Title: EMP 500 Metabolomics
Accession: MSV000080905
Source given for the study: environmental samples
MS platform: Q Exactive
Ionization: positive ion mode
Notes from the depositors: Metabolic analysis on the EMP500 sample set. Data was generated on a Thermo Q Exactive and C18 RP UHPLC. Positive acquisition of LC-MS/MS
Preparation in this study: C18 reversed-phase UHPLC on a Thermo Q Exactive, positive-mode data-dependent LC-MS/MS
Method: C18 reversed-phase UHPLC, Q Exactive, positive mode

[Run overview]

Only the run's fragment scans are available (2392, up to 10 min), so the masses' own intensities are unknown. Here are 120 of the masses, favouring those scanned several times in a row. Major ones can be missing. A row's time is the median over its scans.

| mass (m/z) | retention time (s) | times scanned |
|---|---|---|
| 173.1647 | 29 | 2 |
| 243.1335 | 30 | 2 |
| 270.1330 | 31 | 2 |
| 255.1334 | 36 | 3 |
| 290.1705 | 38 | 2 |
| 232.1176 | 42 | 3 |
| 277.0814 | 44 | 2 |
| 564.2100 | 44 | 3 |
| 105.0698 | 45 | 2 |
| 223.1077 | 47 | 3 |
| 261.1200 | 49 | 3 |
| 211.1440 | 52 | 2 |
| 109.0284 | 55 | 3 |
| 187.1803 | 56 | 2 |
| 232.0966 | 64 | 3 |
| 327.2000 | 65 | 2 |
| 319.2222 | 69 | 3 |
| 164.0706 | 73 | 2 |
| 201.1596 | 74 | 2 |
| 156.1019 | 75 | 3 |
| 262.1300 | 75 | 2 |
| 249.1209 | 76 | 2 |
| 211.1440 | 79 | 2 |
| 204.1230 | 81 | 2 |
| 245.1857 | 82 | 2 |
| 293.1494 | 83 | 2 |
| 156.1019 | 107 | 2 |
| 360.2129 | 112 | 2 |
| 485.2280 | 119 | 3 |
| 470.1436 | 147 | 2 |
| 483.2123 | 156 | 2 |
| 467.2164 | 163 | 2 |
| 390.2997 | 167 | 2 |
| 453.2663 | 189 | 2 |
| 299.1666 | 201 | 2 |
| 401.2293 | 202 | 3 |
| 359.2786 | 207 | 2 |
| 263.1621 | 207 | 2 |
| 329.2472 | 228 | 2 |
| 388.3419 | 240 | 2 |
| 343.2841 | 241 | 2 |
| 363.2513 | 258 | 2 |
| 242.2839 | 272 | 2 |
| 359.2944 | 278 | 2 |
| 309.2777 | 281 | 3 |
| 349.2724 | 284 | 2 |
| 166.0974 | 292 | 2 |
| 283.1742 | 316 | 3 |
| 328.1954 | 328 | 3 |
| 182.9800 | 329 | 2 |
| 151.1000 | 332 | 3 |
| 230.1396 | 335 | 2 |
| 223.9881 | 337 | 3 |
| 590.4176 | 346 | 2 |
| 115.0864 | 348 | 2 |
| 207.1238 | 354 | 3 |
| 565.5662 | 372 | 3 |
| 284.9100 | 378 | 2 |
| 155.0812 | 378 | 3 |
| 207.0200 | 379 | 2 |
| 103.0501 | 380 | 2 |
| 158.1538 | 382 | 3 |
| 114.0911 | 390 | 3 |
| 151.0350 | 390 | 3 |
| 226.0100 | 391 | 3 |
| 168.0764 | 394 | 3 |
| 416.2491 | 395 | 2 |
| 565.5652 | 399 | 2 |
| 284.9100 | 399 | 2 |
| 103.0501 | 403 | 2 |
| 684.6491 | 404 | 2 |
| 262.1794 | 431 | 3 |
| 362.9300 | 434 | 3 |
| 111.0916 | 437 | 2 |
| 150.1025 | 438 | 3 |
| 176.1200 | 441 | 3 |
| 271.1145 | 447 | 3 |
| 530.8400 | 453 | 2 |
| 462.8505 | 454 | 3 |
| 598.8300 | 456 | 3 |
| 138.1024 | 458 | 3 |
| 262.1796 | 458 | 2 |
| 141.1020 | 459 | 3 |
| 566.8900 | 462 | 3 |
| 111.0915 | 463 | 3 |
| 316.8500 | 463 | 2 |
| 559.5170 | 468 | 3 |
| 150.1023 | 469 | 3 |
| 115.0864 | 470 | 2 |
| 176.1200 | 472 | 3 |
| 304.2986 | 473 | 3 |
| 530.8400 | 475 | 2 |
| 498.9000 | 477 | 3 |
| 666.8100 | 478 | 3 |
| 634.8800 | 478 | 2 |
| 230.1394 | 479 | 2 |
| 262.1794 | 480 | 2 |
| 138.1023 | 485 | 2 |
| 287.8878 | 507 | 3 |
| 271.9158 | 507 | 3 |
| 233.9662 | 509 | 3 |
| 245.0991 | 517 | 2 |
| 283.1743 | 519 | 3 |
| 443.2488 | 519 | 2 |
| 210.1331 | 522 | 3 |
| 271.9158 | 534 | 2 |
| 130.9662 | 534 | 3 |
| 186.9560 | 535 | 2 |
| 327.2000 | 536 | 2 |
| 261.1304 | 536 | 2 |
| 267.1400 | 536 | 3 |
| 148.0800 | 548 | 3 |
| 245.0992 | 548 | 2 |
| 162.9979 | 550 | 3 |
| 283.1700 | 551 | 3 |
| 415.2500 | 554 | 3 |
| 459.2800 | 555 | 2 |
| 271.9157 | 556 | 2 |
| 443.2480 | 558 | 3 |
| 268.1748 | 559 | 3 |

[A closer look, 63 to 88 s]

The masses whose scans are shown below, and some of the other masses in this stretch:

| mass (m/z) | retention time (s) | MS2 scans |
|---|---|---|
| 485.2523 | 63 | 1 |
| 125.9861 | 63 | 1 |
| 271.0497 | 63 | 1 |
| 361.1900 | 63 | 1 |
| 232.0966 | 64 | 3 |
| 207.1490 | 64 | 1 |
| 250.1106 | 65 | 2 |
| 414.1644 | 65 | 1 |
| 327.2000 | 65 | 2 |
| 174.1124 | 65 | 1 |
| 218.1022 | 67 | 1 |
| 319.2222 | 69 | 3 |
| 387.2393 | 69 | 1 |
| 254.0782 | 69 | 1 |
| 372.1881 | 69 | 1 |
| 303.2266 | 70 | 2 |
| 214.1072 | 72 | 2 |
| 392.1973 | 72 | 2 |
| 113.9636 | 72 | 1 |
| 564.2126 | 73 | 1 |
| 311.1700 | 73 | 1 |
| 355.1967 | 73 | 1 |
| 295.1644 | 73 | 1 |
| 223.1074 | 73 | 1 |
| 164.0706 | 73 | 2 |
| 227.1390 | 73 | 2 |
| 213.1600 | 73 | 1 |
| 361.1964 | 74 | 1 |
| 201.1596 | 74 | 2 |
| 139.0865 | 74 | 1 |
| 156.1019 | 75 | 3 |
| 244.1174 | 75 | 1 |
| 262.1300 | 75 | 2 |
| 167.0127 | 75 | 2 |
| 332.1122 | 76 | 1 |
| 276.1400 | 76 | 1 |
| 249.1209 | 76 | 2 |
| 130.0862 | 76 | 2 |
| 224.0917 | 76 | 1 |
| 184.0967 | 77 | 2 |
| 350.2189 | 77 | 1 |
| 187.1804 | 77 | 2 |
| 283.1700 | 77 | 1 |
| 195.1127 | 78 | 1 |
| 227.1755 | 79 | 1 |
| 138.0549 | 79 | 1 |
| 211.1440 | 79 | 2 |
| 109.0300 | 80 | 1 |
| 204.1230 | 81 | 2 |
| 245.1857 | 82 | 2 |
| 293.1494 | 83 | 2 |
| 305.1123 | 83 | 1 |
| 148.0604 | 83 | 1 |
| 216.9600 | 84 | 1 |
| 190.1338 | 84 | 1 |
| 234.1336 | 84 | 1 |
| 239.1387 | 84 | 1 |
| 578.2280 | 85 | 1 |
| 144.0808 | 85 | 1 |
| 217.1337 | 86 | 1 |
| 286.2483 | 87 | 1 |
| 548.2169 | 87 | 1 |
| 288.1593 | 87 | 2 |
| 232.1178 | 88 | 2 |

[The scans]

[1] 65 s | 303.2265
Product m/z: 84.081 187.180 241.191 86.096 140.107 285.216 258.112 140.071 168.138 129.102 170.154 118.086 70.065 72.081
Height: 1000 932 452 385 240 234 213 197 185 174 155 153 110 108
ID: C15H31N2O4+; most likely C15H30N2O4 as [M+H]+. No structure assigned. Estimated probability 0.75.
Peak formulas, by exact mass: 70.065 = C4H8N+ | 72.081 = C4H10N+ | 84.081 = C5H10N+ | 86.096 = C5H12N+ | 118.086 = C5H12NO2+ | 129.102 = C6H13N2O+ | 140.071 = C7H10NO2+ | 140.107 = C8H14NO+ | 168.138 = C10H18NO+ | 170.154 = C10H20NO+ | 187.180 = C10H23N2O+ | 241.191 = C13H25N2O2+ (loss of C2H6O2) | 285.216 = C15H29N2O3+ (loss of H2O)

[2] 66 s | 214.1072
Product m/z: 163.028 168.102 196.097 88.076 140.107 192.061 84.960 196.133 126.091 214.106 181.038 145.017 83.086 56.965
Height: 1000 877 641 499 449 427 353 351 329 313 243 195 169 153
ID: Ion formula C10H16NO4+; adduct and structure open. Estimated probability 0.95.
Peak formulas, by exact mass: 83.086 = C6H11+ | 88.076 = C4H10NO+ | 126.091 = C7H12NO+ (loss of C3H4O3) | 140.107 = C8H14NO+ (loss of C2H2O3) | 168.102 = C9H14NO2+ (loss of CH2O2) | 196.097 = C10H14NO3+ (loss of H2O) | 214.106 = precursor

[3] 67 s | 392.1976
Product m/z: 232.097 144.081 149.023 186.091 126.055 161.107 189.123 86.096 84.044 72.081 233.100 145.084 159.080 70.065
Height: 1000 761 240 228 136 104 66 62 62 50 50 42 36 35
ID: Fragments with one fitting formula: 161.107 C10H13N2+, 144.081 C10H10N+, 126.055 C6H8NO2+, 86.096 C5H12N+, 84.044 C4H6NO+, 72.081 C4H10N+.

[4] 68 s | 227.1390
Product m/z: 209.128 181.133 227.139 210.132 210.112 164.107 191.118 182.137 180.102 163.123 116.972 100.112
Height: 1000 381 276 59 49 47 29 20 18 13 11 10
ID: Ion formula C11H19N2O3+; adduct and structure open. Estimated probability 0.99.
Peak formulas, by exact mass: 164.107 = C10H14NO+ (loss of CH5NO2) | 181.133 = C10H17N2O+ (loss of CH2O2) | 209.128 = C11H17N2O2+ (loss of H2O) | 210.112 = C11H16NO3+ (loss of NH3) | 227.139 = precursor

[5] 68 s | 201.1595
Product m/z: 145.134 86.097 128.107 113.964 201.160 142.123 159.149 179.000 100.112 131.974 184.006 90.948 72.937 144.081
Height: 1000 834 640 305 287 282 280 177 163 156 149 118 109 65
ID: Level 3: C10H20N2O2 | [M+H]+ | C(CCCNC(C)=O)CNC(=O)CC or isomer.
Peak formulas, by exact mass: 86.097 = C5H12N+ | 128.107 = C7H14NO+ (loss of C3H7NO) | 142.123 = C8H16NO+ (loss of C2H5NO) | 145.134 = C7H17N2O+ (loss of C3H4O) | 159.149 = C8H19N2O+ (loss of C2H2O) | 201.160 = precursor

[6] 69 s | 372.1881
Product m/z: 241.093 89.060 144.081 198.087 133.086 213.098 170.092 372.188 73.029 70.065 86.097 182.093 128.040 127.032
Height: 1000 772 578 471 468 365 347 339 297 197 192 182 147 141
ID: Fragments with one fitting formula: 170.092 C7H12N3O2+, 144.081 C10H10N+, 133.086 C6H13O3+, 89.060 C4H9O2+, 86.097 C5H12N+, 73.029 C3H5O2+, 70.065 C4H8N+. Commonly read as 133.086 (polyethylene glycol unit), 89.060 (polyethylene glycol unit), 86.097 (leucine or isoleucine immonium), though other structures fit.

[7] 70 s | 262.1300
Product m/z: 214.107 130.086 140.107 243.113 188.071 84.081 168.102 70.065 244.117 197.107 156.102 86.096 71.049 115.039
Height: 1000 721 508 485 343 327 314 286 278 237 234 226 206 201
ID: Fragments with one fitting formula: 156.102 C8H14NO2+, 140.107 C8H14NO+, 130.086 C6H12NO2+, 115.039 C5H7O3+, 86.096 C5H12N+, 84.081 C5H10N+, 71.049 C4H7O+, 70.065 C4H8N+. Commonly read as 86.096 (leucine or isoleucine immonium), 84.081 (lysine or pipecolate immonium), 70.065 (proline immonium), though other structures fit.

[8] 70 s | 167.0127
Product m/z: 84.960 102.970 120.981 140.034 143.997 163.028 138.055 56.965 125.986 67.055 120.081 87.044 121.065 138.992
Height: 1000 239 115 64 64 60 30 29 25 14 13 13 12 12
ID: Probably not a sample metabolite as such: calcium adduct ion, CaC5H7N2O2+. Estimated probability 0.86.

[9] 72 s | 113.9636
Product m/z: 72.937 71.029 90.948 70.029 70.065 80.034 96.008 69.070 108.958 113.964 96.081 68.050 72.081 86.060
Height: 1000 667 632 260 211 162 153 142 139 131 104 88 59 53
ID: Probably not a sample metabolite as such: iron adduct ion, FeC2H4NO+. Estimated probability 0.97.

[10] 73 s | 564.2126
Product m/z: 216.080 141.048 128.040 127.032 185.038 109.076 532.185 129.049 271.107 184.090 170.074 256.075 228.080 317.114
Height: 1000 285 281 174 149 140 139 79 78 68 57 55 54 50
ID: Neutral losses: CH4O to 532.185. Fragments with one fitting formula: 109.076 C6H9N2+.

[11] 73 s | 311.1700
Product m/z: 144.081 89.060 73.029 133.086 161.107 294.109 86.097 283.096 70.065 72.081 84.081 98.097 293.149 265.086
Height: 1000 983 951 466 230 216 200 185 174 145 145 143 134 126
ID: Fragments with one fitting formula: 161.107 C10H13N2+, 144.081 C10H10N+, 98.097 C6H12N+, 89.060 C4H9O2+, 86.097 C5H12N+, 84.081 C5H10N+, 73.029 C3H5O2+, 72.081 C4H10N+, 70.065 C4H8N+. Commonly read as 89.060 (polyethylene glycol unit), 86.097 (leucine or isoleucine immonium), 70.065 (proline immonium), though other structures fit.

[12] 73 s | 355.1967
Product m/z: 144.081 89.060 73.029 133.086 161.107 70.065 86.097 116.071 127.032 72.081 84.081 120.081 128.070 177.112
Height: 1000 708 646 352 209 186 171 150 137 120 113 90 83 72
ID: Fragments with one fitting formula: 161.107 C10H13N2+, 144.081 C10H10N+, 133.086 C6H13O3+, 120.081 C8H10N+, 116.071 C5H10NO2+, 89.060 C4H9O2+, 86.097 C5H12N+, 84.081 C5H10N+, 73.029 C3H5O2+, 72.081 C4H10N+, 70.065 C4H8N+. Commonly read as 133.086 (polyethylene glycol unit), 89.060 (polyethylene glycol unit), 86.097 (leucine or isoleucine immonium), though other structures fit. Candidate ion formulas, none certain: C16H27N4O5+ 0.32.

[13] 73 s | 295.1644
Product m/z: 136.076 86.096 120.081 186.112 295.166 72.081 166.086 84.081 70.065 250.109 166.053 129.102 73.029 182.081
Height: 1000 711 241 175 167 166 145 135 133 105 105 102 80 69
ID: H-Leu-Tyr-OH, CC(C)CC(N)C(=O)NC(Cc1ccc(O)cc1)C(=O)O or a close isomer (C15H22N2O4, [M+H]+). Estimated probability 0.92. Class: Carboxylic acids and derivatives.
Ranked candidates for C15H22N2O4 [M+H]+: H-Leu-Tyr-OH, CC(C)CC(N)C(=O)NC(Cc1ccc(O)cc1)C(=O)O 0.44 | Ile-Tyr, CCC(C)C(N)C(=O)NC(Cc1ccc(O)cc1)C(=O)O 0.07 | something else 0.49
Peak formulas, by exact mass: 70.065 = C4H8N+ | 72.081 = C4H10N+ | 73.029 = C3H5O2+ | 84.081 = C5H10N+ | 86.096 = C5H12N+ | 120.081 = C8H10N+ | 129.102 = C6H13N2O+ | 136.076 = C8H10NO+ | 166.086 = C9H12NO2+ | 182.081 = C9H12NO3+ | 186.112 = C9H16NO3+ | 295.166 = precursor

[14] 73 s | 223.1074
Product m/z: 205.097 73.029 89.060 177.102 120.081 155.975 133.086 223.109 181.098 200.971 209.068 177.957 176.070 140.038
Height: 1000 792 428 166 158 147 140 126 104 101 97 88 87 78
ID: C11H15N2O3+; most likely C11H14N2O3 as [M+H]+. No structure assigned. Estimated probability 0.85.
Ranked candidates for C11H14N2O3 [M+H]+: Glycyl-phenylalanine, NCC(=O)NC(Cc1ccccc1)C(=O)O 0.46 | something else 0.54
Peak formulas, by exact mass: 73.029 = C3H5O2+ | 120.081 = C8H10N+ | 176.070 = C10H10NO2+ (loss of CH5NO) | 177.102 = C10H13N2O+ (loss of CH2O2) | 181.098 = C9H13N2O2+ (loss of C2H2O) | 205.097 = C11H13N2O2+ (loss of H2O) | 223.109 = precursor

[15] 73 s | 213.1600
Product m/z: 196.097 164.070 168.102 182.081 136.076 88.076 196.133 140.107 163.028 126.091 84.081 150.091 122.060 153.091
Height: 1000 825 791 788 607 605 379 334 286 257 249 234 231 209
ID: Best ion formula, uncertain: C11H21N2O2+. Estimated probability 0.83.
Peak formulas, by exact mass: 84.081 = C5H10N+ | 88.076 = C4H10NO+ | 126.091 = C7H12NO+ (loss of C4H9NO) | 136.076 = C8H10NO+ | 140.107 = C8H14NO+ (loss of C3H7NO) | 150.091 = C9H12NO+ | 153.091 = C9H13O2+ (loss of C2H8N2) | 168.102 = C9H14NO2+ (loss of C2H7N) | 196.133 = C11H18NO2+ (loss of NH3)

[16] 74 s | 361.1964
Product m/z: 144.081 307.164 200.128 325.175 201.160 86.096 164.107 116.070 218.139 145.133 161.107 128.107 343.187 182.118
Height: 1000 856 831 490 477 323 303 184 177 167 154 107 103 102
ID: C16H29N2O7+; most likely C16H28N2O7 as [M+H]+. No structure assigned. Estimated probability 0.83. Class: Carboxylic acids and derivatives. This scan alone may not settle the call.
Peak formulas, by exact mass: 86.096 = C5H12N+ | 116.070 = C5H10NO2+ | 128.107 = C7H14NO+ | 144.081 = C10H10N+ | 145.133 = C7H17N2O+ | 161.107 = C10H13N2+ | 164.107 = C10H14NO+ | 182.118 = C10H16NO2+ | 200.128 = C10H18NO3+ | 201.160 = C10H21N2O2+ | 218.139 = C10H20NO4+ | 307.164 = C16H23N2O4+ (loss of 3 H2O) | 325.175 = C16H25N2O5+ (loss of 2 H2O) | 343.187 = C16H27N2O6+ (loss of H2O)

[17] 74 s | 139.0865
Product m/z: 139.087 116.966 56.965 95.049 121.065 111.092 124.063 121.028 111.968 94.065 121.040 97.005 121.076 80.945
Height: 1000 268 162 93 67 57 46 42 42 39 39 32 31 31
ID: C7H11N2O+; most likely C7H10N2O as [M+H]+. No structure assigned.

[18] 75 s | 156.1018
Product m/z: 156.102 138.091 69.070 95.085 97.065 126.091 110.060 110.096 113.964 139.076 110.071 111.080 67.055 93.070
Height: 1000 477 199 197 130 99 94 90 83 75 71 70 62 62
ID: Ion formula C8H14NO2+; adduct and structure open. Estimated probability 0.99.
Peak formulas, by exact mass: 67.055 = C5H7+ (loss of C3H7NO2) | 69.070 = C5H9+ (loss of C3H5NO2) | 93.070 = C7H9+ (loss of CH5NO2) | 95.085 = C7H11+ (loss of CH3NO2) | 97.065 = C6H9O+ (loss of C2H5NO) | 110.060 = C6H8NO+ (loss of C2H6O) | 110.096 = C7H12N+ (loss of CH2O2) | 111.080 = C7H11O+ (loss of CH3NO) | 126.091 = C7H12NO+ (loss of CH2O) | 138.091 = C8H12NO+ (loss of H2O) | 139.076 = C8H11O2+ (loss of NH3) | 156.102 = precursor

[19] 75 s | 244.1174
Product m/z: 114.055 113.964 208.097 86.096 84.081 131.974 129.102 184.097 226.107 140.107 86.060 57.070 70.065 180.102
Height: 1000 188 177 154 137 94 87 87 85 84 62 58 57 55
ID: C11H18NO5+; most likely C11H17NO5 as [M+H]+. No structure assigned. Estimated probability 0.92.
Peak formulas, by exact mass: 57.070 = C4H9+ | 70.065 = C4H8N+ | 84.081 = C5H10N+ | 86.060 = C4H8NO+ | 86.096 = C5H12N+ | 114.055 = C5H8NO2+ | 140.107 = C8H14NO+ | 180.102 = C10H14NO2+ (loss of CH2O2 + H2O) | 184.097 = C9H14NO3+ (loss of C2H4O2) | 208.097 = C11H14NO3+ (loss of 2 H2O) | 226.107 = C11H16NO4+ (loss of H2O)

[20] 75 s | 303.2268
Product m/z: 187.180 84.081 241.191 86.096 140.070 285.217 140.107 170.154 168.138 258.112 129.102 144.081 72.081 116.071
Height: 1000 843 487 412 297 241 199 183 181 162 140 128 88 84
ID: C15H31N2O4+; most likely C15H30N2O4 as [M+H]+. No structure assigned. Estimated probability 0.75.
Peak formulas, by exact mass: 72.081 = C4H10N+ | 84.081 = C5H10N+ | 86.096 = C5H12N+ | 116.071 = C5H10NO2+ | 129.102 = C6H13N2O+ | 140.070 = C7H10NO2+ | 140.107 = C8H14NO+ | 144.081 = C10H10N+ | 168.138 = C10H18NO+ | 170.154 = C10H20NO+ | 187.180 = C10H23N2O+ | 241.191 = C13H25N2O2+ (loss of C2H6O2) | 285.217 = C15H29N2O3+ (loss of H2O)

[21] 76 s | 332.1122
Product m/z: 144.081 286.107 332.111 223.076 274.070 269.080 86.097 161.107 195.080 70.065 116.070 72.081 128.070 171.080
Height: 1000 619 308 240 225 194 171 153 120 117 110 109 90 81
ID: Ion formula C17H18NO6+; adduct and structure open. Estimated probability 0.96.
Peak formulas, by exact mass: 70.065 = C4H8N+ | 72.081 = C4H10N+ | 86.097 = C5H12N+ | 116.070 = C5H10NO2+ | 128.070 = C6H10NO2+ | 144.081 = C10H10N+ | 171.080 = C12H11O+ | 195.080 = C14H11O+ | 223.076 = C15H11O2+ | 269.080 = C16H13O4+ (loss of CH5NO2) | 274.070 = C14H12NO5+ (loss of C3H6O) | 286.107 = C16H16NO4+ (loss of CH2O2) | 332.111 = precursor

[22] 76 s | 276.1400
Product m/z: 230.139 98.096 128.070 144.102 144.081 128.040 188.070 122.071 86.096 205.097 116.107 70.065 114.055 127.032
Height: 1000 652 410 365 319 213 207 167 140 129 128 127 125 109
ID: Fragments with one fitting formula: 144.081 C10H10N+, 116.107 C6H14NO+, 98.096 C6H12N+, 86.096 C5H12N+, 70.065 C4H8N+.

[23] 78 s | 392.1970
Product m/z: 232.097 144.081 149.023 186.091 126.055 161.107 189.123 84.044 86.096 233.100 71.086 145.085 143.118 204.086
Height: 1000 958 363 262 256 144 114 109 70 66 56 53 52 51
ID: Fragments with one fitting formula: 161.107 C10H13N2+, 144.081 C10H10N+, 143.118 C7H15N2O+, 126.055 C6H8NO2+, 86.096 C5H12N+, 84.044 C4H6NO+, 71.086 C5H11+. Candidate ion formulas, none certain: C23H26N3O3+ 0.33.

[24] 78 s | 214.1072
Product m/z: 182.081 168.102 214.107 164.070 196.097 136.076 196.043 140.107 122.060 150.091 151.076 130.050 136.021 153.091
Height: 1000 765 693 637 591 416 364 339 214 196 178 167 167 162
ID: C10H16NO4+; most likely C10H15NO4 as [M+H]+. No structure assigned. Estimated probability 0.85.
Ranked candidates for C10H15NO4 [M+H]+: kainic acid, C=C(C)C1CNC(C(=O)O)C1CC(=O)O 0.17 | something else 0.83
Peak formulas, by exact mass: 122.060 = C7H8NO+ (loss of C3H8O3) | 130.050 = C5H8NO3+ (loss of C5H8O) | 136.076 = C8H10NO+ (loss of C2H6O3) | 140.107 = C8H14NO+ (loss of C2H2O3) | 150.091 = C9H12NO+ (loss of CH2O2 + H2O) | 151.076 = C9H11O2+ (loss of CH5NO2) | 153.091 = C9H13O2+ (loss of CH3NO2) | 164.070 = C9H10NO2+ | 168.102 = C9H14NO2+ (loss of CH2O2) | 182.081 = C9H12NO3+ (loss of CH4O) | 196.097 = C10H14NO3+ (loss of H2O) | 214.107 = precursor

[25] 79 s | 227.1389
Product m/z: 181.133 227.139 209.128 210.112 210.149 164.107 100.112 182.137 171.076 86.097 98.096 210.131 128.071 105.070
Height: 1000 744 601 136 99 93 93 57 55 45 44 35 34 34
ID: C11H19N2O3+; most likely C11H18N2O3 as [M+H]+. No structure assigned. Estimated probability 0.95.
Peak formulas, by exact mass: 86.097 = C5H12N+ | 98.096 = C6H12N+ | 100.112 = C6H14N+ | 164.107 = C10H14NO+ (loss of CH5NO2) | 171.076 = C7H11N2O3+ (loss of C4H8) | 181.133 = C10H17N2O+ (loss of CH2O2) | 209.128 = C11H17N2O2+ (loss of H2O) | 210.112 = C11H16NO3+ (loss of NH3) | 227.139 = precursor

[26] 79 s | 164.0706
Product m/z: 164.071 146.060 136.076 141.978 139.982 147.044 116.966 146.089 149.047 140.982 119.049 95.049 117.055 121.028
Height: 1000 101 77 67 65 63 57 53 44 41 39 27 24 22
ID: C9H10NO2+; most likely C9H9NO2 as [M+H]+. No structure assigned. Estimated probability 0.81.
Peak formulas, by exact mass: 95.049 = C6H7O+ (loss of C3H3NO) | 119.049 = C8H7O+ (loss of CH3NO) | 121.028 = C7H5O2+ (loss of C2H5N) | 136.076 = C8H10NO+ (loss of CO) | 146.060 = C9H8NO+ (loss of H2O) | 147.044 = C9H7O2+ (loss of NH3) | 149.047 = C8H7NO2+• | 164.071 = precursor

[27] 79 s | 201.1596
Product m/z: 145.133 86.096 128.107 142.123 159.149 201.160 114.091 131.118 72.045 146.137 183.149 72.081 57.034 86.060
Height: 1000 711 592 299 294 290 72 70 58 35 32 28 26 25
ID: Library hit: CCC(=O)NCCCCCNC(C)=O; C10H20N2O2; [M+H]+.
Peak formulas, by exact mass: 57.034 = C3H5O+ | 72.045 = C3H6NO+ | 72.081 = C4H10N+ | 86.060 = C4H8NO+ | 86.096 = C5H12N+ | 114.091 = C6H12NO+ (loss of C4H9NO) | 128.107 = C7H14NO+ (loss of C3H7NO) | 131.118 = C6H15N2O+ (loss of C4H6O) | 142.123 = C8H16NO+ (loss of C2H5NO) | 145.133 = C7H17N2O+ (loss of C3H4O) | 159.149 = C8H19N2O+ (loss of C2H2O) | 183.149 = C10H19N2O+ (loss of H2O) | 201.160 = precursor

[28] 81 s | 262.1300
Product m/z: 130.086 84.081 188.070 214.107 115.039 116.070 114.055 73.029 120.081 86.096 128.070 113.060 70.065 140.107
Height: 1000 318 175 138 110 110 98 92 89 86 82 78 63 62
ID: Fragments with one fitting formula: 140.107 C8H14NO+, 130.086 C6H12NO2+, 128.070 C6H10NO2+, 120.081 C8H10N+, 116.070 C5H10NO2+, 115.039 C5H7O3+, 114.055 C5H8NO2+, 113.060 C6H9O2+, 86.096 C5H12N+, 84.081 C5H10N+, 73.029 C3H5O2+, 70.065 C4H8N+. Commonly read as 84.081 (lysine or pipecolate immonium), though other structures fit.

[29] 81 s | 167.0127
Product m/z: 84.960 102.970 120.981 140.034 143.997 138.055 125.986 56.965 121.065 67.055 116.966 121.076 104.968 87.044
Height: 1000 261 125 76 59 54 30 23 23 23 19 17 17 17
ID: Reads as inorganic or metal-containing ion. Estimated probability 0.80.

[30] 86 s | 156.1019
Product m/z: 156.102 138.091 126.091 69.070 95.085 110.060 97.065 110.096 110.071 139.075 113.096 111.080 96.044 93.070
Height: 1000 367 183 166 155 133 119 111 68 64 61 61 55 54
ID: Ion formula C8H14NO2+; adduct and structure open. Estimated probability 0.99.
Peak formulas, by exact mass: 69.070 = C5H9+ (loss of C3H5NO2) | 93.070 = C7H9+ (loss of CH5NO2) | 95.085 = C7H11+ (loss of CH3NO2) | 96.044 = C5H6NO+ (loss of C3H8O) | 97.065 = C6H9O+ (loss of C2H5NO) | 110.060 = C6H8NO+ (loss of C2H6O) | 110.096 = C7H12N+ (loss of CH2O2) | 111.080 = C7H11O+ (loss of CH3NO) | 113.096 = C7H13O+ (loss of HNCO) | 126.091 = C7H12NO+ (loss of CH2O) | 138.091 = C8H12NO+ (loss of H2O) | 139.075 = C8H11O2+ (loss of NH3) | 156.102 = precursor

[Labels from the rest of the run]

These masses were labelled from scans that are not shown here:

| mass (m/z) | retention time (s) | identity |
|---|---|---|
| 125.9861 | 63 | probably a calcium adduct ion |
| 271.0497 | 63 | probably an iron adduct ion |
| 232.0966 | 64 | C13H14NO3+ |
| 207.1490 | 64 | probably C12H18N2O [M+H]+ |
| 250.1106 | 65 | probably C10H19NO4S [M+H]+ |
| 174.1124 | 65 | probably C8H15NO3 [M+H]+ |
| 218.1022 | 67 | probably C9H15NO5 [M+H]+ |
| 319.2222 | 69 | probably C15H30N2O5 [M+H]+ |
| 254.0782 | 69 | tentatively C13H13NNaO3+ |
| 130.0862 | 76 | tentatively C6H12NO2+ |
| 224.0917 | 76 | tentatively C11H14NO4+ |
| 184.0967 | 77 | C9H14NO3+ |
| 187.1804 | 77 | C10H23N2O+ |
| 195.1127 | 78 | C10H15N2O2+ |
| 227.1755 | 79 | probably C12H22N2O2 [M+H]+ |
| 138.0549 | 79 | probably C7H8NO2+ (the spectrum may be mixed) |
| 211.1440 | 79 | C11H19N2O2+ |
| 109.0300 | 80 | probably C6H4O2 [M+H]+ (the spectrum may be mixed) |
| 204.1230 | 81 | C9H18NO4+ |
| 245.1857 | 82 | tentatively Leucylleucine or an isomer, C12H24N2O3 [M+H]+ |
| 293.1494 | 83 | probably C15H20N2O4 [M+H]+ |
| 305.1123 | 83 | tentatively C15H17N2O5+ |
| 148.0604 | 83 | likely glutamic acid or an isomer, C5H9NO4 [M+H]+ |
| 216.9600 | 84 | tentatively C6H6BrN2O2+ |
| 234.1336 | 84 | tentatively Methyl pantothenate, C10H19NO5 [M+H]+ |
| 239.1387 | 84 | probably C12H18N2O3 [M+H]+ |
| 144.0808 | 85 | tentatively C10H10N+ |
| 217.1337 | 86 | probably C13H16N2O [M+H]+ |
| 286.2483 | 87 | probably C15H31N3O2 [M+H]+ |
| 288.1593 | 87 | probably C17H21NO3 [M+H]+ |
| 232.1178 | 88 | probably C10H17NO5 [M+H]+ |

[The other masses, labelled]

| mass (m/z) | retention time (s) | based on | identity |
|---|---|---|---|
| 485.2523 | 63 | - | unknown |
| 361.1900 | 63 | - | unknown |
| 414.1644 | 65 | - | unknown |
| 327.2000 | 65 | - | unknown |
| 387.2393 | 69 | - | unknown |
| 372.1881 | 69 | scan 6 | unknown |
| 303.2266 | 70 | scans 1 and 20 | probably C15H30N2O4 [M+H]+ |
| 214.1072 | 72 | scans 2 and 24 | probably C10H15NO4 [M+H]+ |
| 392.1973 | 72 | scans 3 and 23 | unknown |
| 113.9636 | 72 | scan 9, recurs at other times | probably an iron adduct ion (perhaps background, or a peak's tail) |
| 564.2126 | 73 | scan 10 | unknown |
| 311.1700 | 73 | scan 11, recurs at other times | unknown (perhaps background, or a peak's tail) |
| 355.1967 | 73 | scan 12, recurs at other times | unknown (perhaps background, or a peak's tail) |
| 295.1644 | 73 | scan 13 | H-Leu-Tyr-OH or an isomer, C15H22N2O4 [M+H]+ |
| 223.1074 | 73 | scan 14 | probably C11H14N2O3 [M+H]+ |
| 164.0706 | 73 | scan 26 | probably C9H9NO2 [M+H]+ |
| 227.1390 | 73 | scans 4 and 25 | probably C11H18N2O3 [M+H]+ |
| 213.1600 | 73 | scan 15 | tentatively C11H21N2O2+ |
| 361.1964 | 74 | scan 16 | probably C16H28N2O7 [M+H]+ |
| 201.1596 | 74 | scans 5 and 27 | putatively CCC(=O)NCCCCCNC(C)=O, C10H20N2O2 [M+H]+ |
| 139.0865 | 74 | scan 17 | probably C7H10N2O [M+H]+ |
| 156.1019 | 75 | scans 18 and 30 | C8H14NO2+ |
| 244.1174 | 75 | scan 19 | probably C11H17NO5 [M+H]+ |
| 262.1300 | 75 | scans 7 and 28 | unknown |
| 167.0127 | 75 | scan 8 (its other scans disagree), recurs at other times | probably a calcium adduct ion (perhaps background, or a peak's tail) |
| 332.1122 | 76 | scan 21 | C17H18NO6+ |
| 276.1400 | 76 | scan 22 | unknown |
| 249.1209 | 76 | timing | probably [M+Na]+ of the molecule that gives 227.1390 (C11H18N2O3) |
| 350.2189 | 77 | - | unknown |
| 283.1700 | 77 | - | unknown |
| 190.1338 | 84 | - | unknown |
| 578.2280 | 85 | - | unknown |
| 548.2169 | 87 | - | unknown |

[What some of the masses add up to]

- At 73 s, 2 masses probably come from one molecule, C11H18N2O3: 227.1390 [M+H]+ and 249.1209 [M+Na]+.